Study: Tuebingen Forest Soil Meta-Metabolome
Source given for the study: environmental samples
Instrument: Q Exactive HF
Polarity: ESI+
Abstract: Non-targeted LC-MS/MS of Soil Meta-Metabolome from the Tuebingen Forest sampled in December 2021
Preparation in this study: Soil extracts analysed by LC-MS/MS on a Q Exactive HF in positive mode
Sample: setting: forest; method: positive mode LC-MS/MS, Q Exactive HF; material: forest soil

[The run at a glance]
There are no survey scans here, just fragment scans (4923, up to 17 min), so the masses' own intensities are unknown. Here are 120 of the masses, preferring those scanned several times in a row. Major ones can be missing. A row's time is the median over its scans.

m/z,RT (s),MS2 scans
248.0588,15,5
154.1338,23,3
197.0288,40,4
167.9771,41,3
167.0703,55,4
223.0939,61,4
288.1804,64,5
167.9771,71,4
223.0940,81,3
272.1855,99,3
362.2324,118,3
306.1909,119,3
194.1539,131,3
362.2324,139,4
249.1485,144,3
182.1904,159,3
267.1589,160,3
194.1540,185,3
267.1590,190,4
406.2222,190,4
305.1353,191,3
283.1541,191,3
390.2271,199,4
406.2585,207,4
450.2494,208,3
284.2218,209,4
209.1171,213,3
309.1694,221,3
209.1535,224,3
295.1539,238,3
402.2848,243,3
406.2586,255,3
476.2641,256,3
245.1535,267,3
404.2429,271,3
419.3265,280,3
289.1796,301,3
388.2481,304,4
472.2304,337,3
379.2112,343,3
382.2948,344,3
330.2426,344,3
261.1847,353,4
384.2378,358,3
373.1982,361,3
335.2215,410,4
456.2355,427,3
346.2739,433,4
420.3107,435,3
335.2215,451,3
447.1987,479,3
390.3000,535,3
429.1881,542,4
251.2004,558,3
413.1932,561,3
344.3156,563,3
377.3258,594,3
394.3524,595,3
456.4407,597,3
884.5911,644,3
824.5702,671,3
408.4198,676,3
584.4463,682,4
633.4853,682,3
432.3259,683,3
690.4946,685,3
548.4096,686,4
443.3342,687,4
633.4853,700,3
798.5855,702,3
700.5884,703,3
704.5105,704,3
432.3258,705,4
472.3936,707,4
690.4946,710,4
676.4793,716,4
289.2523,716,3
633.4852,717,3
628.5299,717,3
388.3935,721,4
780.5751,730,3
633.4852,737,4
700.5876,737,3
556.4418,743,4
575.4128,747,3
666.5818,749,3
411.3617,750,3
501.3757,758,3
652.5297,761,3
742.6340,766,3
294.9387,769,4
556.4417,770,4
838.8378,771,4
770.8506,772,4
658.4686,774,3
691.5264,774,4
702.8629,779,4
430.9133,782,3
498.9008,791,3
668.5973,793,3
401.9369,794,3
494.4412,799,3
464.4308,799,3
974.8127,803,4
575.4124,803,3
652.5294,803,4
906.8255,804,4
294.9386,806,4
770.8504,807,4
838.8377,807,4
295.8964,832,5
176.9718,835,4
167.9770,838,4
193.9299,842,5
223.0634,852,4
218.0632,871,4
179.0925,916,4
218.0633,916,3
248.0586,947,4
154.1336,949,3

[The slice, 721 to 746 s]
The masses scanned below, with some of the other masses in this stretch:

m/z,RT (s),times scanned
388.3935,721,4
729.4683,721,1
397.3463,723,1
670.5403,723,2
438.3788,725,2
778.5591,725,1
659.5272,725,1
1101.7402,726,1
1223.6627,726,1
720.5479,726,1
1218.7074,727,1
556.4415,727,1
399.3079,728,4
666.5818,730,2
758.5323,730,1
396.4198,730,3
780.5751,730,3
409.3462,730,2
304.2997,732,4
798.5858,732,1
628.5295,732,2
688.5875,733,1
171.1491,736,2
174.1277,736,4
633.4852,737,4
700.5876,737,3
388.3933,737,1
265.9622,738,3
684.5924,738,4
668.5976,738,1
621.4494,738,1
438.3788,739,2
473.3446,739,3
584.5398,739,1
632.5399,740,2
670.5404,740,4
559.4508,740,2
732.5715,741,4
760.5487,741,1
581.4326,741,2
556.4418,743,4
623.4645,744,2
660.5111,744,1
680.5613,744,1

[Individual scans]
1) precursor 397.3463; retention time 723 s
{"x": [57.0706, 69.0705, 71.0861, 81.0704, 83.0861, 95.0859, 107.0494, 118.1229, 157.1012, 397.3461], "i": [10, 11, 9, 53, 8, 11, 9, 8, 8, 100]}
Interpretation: Ion C28H45O+, likely [M+H]+ of C28H44O; structure open. Class: Steroids and steroid derivatives.
Possible structures for C28H44O [M+H]+ (probability): campesta-3,5-dien-7-one, CC(C)C(C)CCC(C)C1CCC2C3C(=O)C=C4C=CCCC4(C)C3CCC12C 0.10; other 0.90
Peak assignments: 57.0706 C4H9+; 69.0705 C5H9+; 71.0861 C5H11+; 81.0704 C6H9+; 83.0861 C6H11+; 95.0859 C7H11+; 107.0494 C7H7O+; 397.3461 precursor

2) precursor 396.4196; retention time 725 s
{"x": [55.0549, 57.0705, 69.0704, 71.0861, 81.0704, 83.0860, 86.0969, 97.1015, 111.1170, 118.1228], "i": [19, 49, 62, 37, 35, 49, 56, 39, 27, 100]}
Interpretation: Ion C26H54NO+, likely [M+H]+ of C26H53NO; structure open. Class: Prenol lipids.
Peak assignments: 55.0549 C4H7+; 57.0705 C4H9+; 69.0704 C5H9+; 71.0861 C5H11+; 81.0704 C6H9+; 83.0860 C6H11+; 86.0969 C5H12N+; 97.1015 C7H13+; 111.1170 C8H15+; 118.1228 C6H16NO+

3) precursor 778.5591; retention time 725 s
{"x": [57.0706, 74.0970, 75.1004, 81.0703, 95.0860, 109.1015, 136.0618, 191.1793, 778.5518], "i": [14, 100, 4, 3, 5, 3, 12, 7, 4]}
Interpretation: By mass alone: 136.0618 C5H6N5+, 95.0860 C7H11+, 74.0970 C4H12N+.

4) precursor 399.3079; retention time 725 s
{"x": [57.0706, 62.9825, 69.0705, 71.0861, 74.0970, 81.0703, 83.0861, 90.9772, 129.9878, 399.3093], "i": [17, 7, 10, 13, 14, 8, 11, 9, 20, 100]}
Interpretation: By mass alone: 83.0861 C6H11+, 81.0703 C6H9+, 74.0970 C4H12N+, 69.0705 C5H9+.

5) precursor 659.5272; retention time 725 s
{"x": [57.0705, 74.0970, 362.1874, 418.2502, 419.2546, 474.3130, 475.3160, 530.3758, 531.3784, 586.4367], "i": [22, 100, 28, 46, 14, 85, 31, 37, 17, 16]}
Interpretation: By mass alone: 74.0970 C4H12N+.

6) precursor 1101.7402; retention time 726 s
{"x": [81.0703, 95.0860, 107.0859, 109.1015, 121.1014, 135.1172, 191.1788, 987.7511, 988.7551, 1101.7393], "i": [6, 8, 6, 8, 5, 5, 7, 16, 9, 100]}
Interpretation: By mass alone: 109.1015 C8H13+, 107.0859 C8H11+, 95.0860 C7H11+, 81.0703 C6H9+.

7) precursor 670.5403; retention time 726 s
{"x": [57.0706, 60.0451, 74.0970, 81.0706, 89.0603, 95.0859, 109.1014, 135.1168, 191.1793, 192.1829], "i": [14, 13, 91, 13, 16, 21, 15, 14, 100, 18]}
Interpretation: Tentative composition C42H72NO5+.
Peak assignments: 57.0706 C4H9+; 81.0706 C6H9+; 95.0859 C7H11+; 109.1014 C8H13+; 191.1793 C14H23+

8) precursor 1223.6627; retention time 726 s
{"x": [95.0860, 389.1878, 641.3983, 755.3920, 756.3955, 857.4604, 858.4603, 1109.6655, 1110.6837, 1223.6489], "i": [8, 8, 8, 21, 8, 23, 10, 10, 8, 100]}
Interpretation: By mass alone: 95.0860 C7H11+.

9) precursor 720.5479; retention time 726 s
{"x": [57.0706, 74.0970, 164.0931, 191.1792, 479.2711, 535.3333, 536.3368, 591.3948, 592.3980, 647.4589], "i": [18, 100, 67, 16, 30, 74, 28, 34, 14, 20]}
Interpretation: Tentative composition C46H75NO3P+.
Peak assignments: 57.0706 C4H9+; 191.1792 C14H23+; 479.2711 C30H40O3P+; 535.3333 C34H48O3P+ (loss of C12H27N); 647.4589 C42H64O3P+ (loss of C4H11N)

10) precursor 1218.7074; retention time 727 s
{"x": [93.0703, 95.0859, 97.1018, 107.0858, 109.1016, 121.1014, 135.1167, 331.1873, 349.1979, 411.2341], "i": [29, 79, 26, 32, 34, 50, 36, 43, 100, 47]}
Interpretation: By mass alone: 109.1016 C8H13+, 107.0858 C8H11+, 97.1018 C7H13+, 95.0859 C7H11+, 93.0703 C7H9+.

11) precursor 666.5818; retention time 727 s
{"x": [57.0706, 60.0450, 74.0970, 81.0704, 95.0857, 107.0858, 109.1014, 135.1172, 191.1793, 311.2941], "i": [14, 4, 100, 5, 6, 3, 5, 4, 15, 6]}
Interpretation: Ranked ion formulas (unconfirmed): C44H76NO3+, score 0.75. Assuming C44H76NO3+: peaks explained: 311.2941 C20H39O2+, 191.1793 C14H23+, 109.1014 C8H13+, 95.0857 C7H11+, 81.0704 C6H9+, 57.0706 C4H9+.

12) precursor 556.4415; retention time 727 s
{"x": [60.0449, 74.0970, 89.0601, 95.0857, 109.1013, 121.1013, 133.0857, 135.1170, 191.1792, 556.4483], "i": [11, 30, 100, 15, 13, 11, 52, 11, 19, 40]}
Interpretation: Tentative composition C28H62NO9+.
Peak assignments: 89.0601 C4H9O2+; 95.0857 C7H11+; 109.1013 C8H13+; 191.1792 C14H23+; 556.4483 precursor

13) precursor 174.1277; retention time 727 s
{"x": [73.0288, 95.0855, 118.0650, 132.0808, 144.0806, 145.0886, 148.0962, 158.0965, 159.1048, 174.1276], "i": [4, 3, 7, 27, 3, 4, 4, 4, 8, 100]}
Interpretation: [M+H]+ of C12H15N, probably 2,2,4-Trimethyl-1,2-dihydroquinoline, CC1=CC(C)(C)Nc2ccccc21. Class: Quinolines and derivatives.
Possible structures for C12H15N [M+H]+ (probability): 2,2,4-Trimethyl-1,2-dihydroquinoline, CC1=CC(C)(C)Nc2ccccc21 0.72; other 0.28
Peak assignments: 95.0855 C7H11+ (loss of C5H5N); 118.0650 C8H8N+ (loss of C4H8); 132.0808 C9H10N+ (loss of C3H6); 144.0806 C10H10N+ (loss of C2H6); 158.0965 C11H12N+ (loss of CH4); 159.1048 C11H13N+•; 174.1276 precursor

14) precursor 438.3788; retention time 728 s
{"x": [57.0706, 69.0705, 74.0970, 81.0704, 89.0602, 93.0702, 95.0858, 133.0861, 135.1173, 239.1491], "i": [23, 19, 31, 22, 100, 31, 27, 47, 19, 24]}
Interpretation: Composition C23H52NO6+; not identified further. Class: Organooxygen compounds. A better scan would help confirm this.
Peak assignments: 57.0706 C4H9+; 69.0705 C5H9+; 81.0704 C6H9+; 93.0702 C7H9+; 95.0858 C7H11+; 239.1491 C10H23O6+ (loss of C13H29N)

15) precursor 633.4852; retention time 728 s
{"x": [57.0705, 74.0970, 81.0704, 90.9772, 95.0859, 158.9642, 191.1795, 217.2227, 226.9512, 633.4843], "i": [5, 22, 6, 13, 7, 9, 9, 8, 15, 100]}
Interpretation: Ion C40H66NaO4+, likely [M+Na]+ of C40H66O4; structure open. Another ion of the same compound would help confirm this.
Peak assignments: 57.0705 C4H9+; 81.0704 C6H9+; 95.0859 C7H11+; 191.1795 C14H23+; 633.4843 precursor

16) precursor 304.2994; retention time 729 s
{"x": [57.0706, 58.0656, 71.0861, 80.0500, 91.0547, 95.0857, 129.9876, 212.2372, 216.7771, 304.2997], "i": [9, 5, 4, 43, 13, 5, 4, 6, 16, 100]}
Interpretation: Tentatively Benzododecinium, CCCCCCCCCCCC[N+](C)(C)Cc1ccccc1 or a related isomer (C21H38N, [M]+).
Peak assignments: 57.0706 C4H9+; 58.0656 C3H8N+; 71.0861 C5H11+; 80.0500 C5H6N+; 91.0547 C7H7+; 95.0857 C7H11+; 212.2372 C14H30N+ (loss of C7H8); 304.2997 precursor

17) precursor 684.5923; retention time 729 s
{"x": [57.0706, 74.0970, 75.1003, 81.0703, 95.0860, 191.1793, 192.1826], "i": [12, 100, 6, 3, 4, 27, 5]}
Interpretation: Tentative composition C44H78NO4+.
Peak assignments: 57.0706 C4H9+; 95.0860 C7H11+; 191.1793 C14H23+

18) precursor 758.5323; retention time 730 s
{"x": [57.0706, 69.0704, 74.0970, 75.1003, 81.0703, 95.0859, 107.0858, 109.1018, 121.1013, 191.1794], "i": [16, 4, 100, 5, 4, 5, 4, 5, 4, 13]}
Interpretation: Ranked ion formulas (unconfirmed): C41H77NO9P+, score 0.81. The first would be C41H76NO9P as [M+H]+. Assuming C41H77NO9P+: fragments: 191.1794 C14H23+, 109.1018 C8H13+, 107.0858 C8H11+, 95.0859 C7H11+, 81.0703 C6H9+, 74.0970 C4H12N+, 69.0704 C5H9+, 57.0706 C4H9+.

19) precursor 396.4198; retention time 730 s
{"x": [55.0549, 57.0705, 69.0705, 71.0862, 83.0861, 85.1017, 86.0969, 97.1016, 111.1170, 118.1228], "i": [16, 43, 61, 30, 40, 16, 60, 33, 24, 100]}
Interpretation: Ion C26H54NO+, likely [M+H]+ of C26H53NO; structure open. Class: Prenol lipids.
Peak assignments: 55.0549 C4H7+; 57.0705 C4H9+; 69.0705 C5H9+; 71.0862 C5H11+; 83.0861 C6H11+; 85.1017 C6H13+; 86.0969 C5H12N+; 97.1016 C7H13+; 111.1170 C8H15+; 118.1228 C6H16NO+

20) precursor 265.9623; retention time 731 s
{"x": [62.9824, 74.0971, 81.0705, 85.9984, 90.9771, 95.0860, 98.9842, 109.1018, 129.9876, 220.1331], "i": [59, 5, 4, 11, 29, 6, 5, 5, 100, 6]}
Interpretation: Likely inorganic or metal-containing ion.

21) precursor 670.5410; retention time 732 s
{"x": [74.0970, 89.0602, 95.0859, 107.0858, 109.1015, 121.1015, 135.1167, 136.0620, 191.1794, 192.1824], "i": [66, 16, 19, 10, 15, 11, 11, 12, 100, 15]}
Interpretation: Tentative composition C42H72NO5+.
Peak assignments: 95.0859 C7H11+; 107.0858 C8H11+; 109.1015 C8H13+; 191.1794 C14H23+

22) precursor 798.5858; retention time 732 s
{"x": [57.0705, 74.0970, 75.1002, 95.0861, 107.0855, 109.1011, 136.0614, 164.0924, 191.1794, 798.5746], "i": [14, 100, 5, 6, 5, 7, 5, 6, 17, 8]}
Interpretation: By mass alone: 164.0924 C6H14NO4+, 109.1011 C8H13+, 107.0855 C8H11+, 95.0861 C7H11+, 74.0970 C4H12N+.

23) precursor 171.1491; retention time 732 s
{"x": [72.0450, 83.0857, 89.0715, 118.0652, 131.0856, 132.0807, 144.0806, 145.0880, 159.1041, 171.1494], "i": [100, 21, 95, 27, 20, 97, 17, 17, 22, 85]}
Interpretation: Ion C9H19N2O+, likely [M+H]+ of C9H18N2O; structure open.
Possible structures for C9H18N2O [M+H]+ (probability): 3-Cyclohexyl-1,1-dimethylurea, CN(C)C(=O)NC1CCCCC1 0.16; other 0.84
Peak assignments: 72.0450 C3H6NO+ (loss of C6H13N); 83.0857 C6H11+ (loss of C3H8N2O); 89.0715 C3H9N2O+ (loss of C6H10); 171.1494 precursor

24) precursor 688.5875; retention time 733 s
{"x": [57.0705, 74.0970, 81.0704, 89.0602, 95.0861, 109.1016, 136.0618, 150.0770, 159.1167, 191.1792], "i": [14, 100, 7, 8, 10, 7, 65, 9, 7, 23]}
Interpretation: Tentative composition C43H78NO5+.
Peak assignments: 57.0705 C4H9+; 81.0704 C6H9+; 95.0861 C7H11+; 109.1016 C8H13+; 150.0770 C5H12NO4+; 191.1792 C14H23+

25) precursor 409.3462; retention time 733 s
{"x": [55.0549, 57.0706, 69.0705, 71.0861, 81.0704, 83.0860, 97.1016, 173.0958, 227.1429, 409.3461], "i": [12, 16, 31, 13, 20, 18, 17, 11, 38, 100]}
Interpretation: Composition C29H45O+; not identified further.
Peak assignments: 55.0549 C4H7+; 57.0706 C4H9+; 69.0705 C5H9+; 71.0861 C5H11+; 81.0704 C6H9+; 83.0860 C6H11+; 97.1016 C7H13+; 173.0958 C12H13O+; 227.1429 C16H19O+ (loss of C13H26); 409.3461 precursor

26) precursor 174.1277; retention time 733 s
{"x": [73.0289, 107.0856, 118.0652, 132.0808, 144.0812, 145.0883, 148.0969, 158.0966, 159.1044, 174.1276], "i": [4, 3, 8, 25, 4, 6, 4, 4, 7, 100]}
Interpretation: [M+H]+ of C12H15N, probably 2,2,4-Trimethyl-1,2-dihydroquinoline, CC1=CC(C)(C)Nc2ccccc21.
Possible structures for C12H15N [M+H]+ (probability): 2,2,4-Trimethyl-1,2-dihydroquinoline, CC1=CC(C)(C)Nc2ccccc21 0.88; other 0.12
Peak assignments: 107.0856 C8H11+ (loss of C4H5N); 118.0652 C8H8N+ (loss of C4H8); 132.0808 C9H10N+ (loss of C3H6); 144.0812 C10H10N+ (loss of C2H6); 158.0966 C11H12N+ (loss of CH4); 159.1044 C11H13N+•; 174.1276 precursor

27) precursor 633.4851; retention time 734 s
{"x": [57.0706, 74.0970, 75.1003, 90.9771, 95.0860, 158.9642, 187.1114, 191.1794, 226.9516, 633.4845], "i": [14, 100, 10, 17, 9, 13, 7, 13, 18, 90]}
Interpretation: Composition C40H66NaO4+; not identified further. Another ion of the same compound would help confirm this. Much of the strong signal is not assigned to this ion.

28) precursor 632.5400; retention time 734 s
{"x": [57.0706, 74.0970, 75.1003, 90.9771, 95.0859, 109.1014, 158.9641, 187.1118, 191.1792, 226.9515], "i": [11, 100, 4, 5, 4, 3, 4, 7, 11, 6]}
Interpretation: Ranked ion formulas (unconfirmed): C43H70NO2+, score 0.75. Assuming C43H70NO2+: fragment formulas: 191.1792 C14H23+, 187.1118 C13H15O+, 57.0706 C4H9+.

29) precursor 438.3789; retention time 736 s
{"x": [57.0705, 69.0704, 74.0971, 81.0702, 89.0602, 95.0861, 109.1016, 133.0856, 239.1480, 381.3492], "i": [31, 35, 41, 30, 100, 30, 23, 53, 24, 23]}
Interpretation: Composition C23H52NO6+; not identified further. Class: Organooxygen compounds. A better scan would help confirm this.
Peak assignments: 57.0705 C4H9+; 69.0704 C5H9+; 81.0702 C6H9+; 95.0861 C7H11+; 109.1016 C8H13+

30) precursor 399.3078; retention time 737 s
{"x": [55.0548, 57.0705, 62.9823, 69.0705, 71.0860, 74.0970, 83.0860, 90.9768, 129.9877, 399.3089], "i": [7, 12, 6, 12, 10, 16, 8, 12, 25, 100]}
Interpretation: By mass alone: 83.0860 C6H11+, 74.0970 C4H12N+, 71.0860 C5H11+.

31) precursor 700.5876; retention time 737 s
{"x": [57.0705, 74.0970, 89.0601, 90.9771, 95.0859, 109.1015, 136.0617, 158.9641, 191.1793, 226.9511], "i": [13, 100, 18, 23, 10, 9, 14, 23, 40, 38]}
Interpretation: By mass alone: 136.0617 C5H6N5+, 109.1015 C8H13+, 95.0859 C7H11+, 89.0601 C4H9O2+, 74.0970 C4H12N+.

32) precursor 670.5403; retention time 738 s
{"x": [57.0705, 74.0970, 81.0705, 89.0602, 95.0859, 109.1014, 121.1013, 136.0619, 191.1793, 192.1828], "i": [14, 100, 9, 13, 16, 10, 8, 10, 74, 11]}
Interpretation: Tentative composition C42H72NO5+.
Peak assignments: 57.0705 C4H9+; 81.0705 C6H9+; 95.0859 C7H11+; 109.1014 C8H13+; 191.1793 C14H23+

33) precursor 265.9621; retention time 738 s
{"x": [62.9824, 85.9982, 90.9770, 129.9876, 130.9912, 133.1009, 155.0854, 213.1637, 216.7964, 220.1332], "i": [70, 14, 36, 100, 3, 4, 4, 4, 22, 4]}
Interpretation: Likely inorganic or metal-containing ion.

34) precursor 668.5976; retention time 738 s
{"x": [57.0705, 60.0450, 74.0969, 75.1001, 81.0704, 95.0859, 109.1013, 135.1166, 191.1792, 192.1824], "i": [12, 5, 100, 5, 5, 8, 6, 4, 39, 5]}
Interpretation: By mass alone: 109.1013 C8H13+, 95.0859 C7H11+, 74.0969 C4H12N+.

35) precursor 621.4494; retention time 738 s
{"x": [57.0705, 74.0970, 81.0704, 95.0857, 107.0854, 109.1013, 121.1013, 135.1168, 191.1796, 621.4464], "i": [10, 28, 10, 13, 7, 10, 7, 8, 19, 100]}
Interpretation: By mass alone: 109.1013 C8H13+, 107.0854 C8H11+, 95.0857 C7H11+, 81.0704 C6H9+, 74.0970 C4H12N+.

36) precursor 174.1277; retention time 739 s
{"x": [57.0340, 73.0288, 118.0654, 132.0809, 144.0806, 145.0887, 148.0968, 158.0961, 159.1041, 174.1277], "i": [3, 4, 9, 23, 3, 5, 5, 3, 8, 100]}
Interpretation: [M+H]+ of C12H15N, probably 2,2,4-Trimethyl-1,2-dihydroquinoline, CC1=CC(C)(C)Nc2ccccc21. Class: Quinolines and derivatives.
Possible structures for C12H15N [M+H]+ (probability): 2,2,4-Trimethyl-1,2-dihydroquinoline, CC1=CC(C)(C)Nc2ccccc21 0.73; other 0.27
Peak assignments: 118.0654 C8H8N+ (loss of C4H8); 132.0809 C9H10N+ (loss of C3H6); 144.0806 C10H10N+ (loss of C2H6); 158.0961 C11H12N+ (loss of CH4); 159.1041 C11H13N+•; 174.1277 precursor

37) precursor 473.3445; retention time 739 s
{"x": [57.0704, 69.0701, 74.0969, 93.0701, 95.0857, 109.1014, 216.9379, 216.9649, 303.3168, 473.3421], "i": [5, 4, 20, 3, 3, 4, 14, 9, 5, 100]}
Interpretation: By mass alone: 109.1014 C8H13+, 95.0857 C7H11+, 93.0701 C7H9+, 74.0969 C4H12N+, 69.0701 C5H9+, 57.0704 C4H9+.

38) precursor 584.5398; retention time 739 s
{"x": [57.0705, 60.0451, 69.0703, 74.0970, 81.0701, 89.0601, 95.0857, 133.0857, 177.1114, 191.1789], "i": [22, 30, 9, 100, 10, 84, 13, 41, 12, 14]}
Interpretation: By mass alone: 95.0857 C7H11+, 89.0601 C4H9O2+, 81.0701 C6H9+, 74.0970 C4H12N+, 69.0703 C5H9+.

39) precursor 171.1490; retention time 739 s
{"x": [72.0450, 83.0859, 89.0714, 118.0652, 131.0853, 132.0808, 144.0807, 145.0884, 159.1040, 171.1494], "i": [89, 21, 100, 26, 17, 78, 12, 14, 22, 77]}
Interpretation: Ion C9H19N2O+, likely [M+H]+ of C9H18N2O; structure open.
Possible structures for C9H18N2O [M+H]+ (probability): 3-Cyclohexyl-1,1-dimethylurea, CN(C)C(=O)NC1CCCCC1 0.16; other 0.84
Peak assignments: 72.0450 C3H6NO+ (loss of C6H13N); 83.0859 C6H11+ (loss of C3H8N2O); 89.0714 C3H9N2O+ (loss of C6H10); 171.1494 precursor

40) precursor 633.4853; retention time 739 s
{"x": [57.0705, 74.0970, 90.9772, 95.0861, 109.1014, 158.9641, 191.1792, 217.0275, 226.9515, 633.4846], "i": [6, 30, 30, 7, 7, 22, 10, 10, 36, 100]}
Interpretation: Composition C40H66NaO4+; not identified further. Another ion of the same compound would help confirm this. Much of the strong signal is not assigned to this ion.

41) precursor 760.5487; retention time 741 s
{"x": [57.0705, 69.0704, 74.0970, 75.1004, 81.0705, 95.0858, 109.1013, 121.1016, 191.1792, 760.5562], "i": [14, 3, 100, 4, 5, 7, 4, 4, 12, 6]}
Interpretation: By mass alone: 95.0858 C7H11+, 74.0970 C4H12N+.

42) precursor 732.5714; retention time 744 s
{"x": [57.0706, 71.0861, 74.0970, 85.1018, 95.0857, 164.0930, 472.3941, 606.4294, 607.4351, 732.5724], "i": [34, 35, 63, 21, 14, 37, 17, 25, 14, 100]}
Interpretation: By mass alone: 164.0930 C7H10N5+, 95.0857 C7H11+, 85.1018 C6H13+, 71.0861 C5H11+.

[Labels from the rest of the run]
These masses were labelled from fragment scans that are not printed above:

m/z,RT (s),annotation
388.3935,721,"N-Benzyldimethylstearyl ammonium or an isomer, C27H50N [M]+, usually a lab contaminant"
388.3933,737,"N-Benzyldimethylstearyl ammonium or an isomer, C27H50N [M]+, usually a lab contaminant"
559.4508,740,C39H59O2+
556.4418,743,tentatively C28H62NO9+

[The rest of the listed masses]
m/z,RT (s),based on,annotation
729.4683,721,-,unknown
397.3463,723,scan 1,probably C28H44O [M+H]+
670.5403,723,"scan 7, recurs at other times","tentatively C42H72NO5+ (perhaps background, or a peak's tail)"
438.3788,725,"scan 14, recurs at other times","probably C23H52NO6+ (perhaps background, or a peak's tail)"
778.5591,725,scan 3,unknown
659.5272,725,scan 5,unknown
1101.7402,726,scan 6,unknown
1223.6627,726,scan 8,unknown
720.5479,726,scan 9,tentatively C46H75NO3P+
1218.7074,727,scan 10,unknown
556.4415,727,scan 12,tentatively C28H62NO9+
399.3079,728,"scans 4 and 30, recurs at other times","unknown (perhaps background, or a peak's tail)"
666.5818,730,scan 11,unknown
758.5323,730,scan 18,unknown
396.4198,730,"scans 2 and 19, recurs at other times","probably C26H53NO [M+H]+ (perhaps background, or a peak's tail)"
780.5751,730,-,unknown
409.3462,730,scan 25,C29H45O+
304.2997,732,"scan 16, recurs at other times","tentatively Benzododecinium or an isomer, C21H38N [M]+, usually a lab contaminant (perhaps background, or a peak's tail)"
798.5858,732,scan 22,unknown
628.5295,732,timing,probably [M+NH4]+ of the molecule that gives 633.4852 (C40H66O4)
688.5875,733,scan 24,tentatively C43H78NO5+
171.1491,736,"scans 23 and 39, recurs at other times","probably C9H18N2O [M+H]+ (perhaps background, or a peak's tail)"
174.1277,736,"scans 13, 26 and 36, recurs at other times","likely 2,2,4-Trimethyl-1,2-dihydroquinoline, C12H15N [M+H]+, usually a lab contaminant (perhaps background, or a peak's tail)"
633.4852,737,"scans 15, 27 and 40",probably C40H66O4 [M+Na]+
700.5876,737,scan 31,unknown
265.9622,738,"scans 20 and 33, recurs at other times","probably an inorganic or metal-containing ion (perhaps background, or a peak's tail)"
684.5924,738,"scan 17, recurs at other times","tentatively C44H78NO4+ (perhaps background, or a peak's tail)"
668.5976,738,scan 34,unknown
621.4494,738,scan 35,unknown
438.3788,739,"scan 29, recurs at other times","probably C23H52NO6+ (perhaps background, or a peak's tail)"
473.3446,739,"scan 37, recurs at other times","unknown (perhaps background, or a peak's tail)"
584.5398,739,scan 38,unknown
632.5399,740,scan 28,unknown
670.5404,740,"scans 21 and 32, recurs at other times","tentatively C42H72NO5+ (perhaps background, or a peak's tail)"
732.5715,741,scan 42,unknown
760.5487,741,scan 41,unknown
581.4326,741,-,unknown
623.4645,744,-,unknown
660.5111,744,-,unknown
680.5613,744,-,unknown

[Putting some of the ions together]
- At 737 s, 2 masses probably come from one molecule, C40H66O4: 633.4852 [M+Na]+ and 628.5295 [M+NH4]+.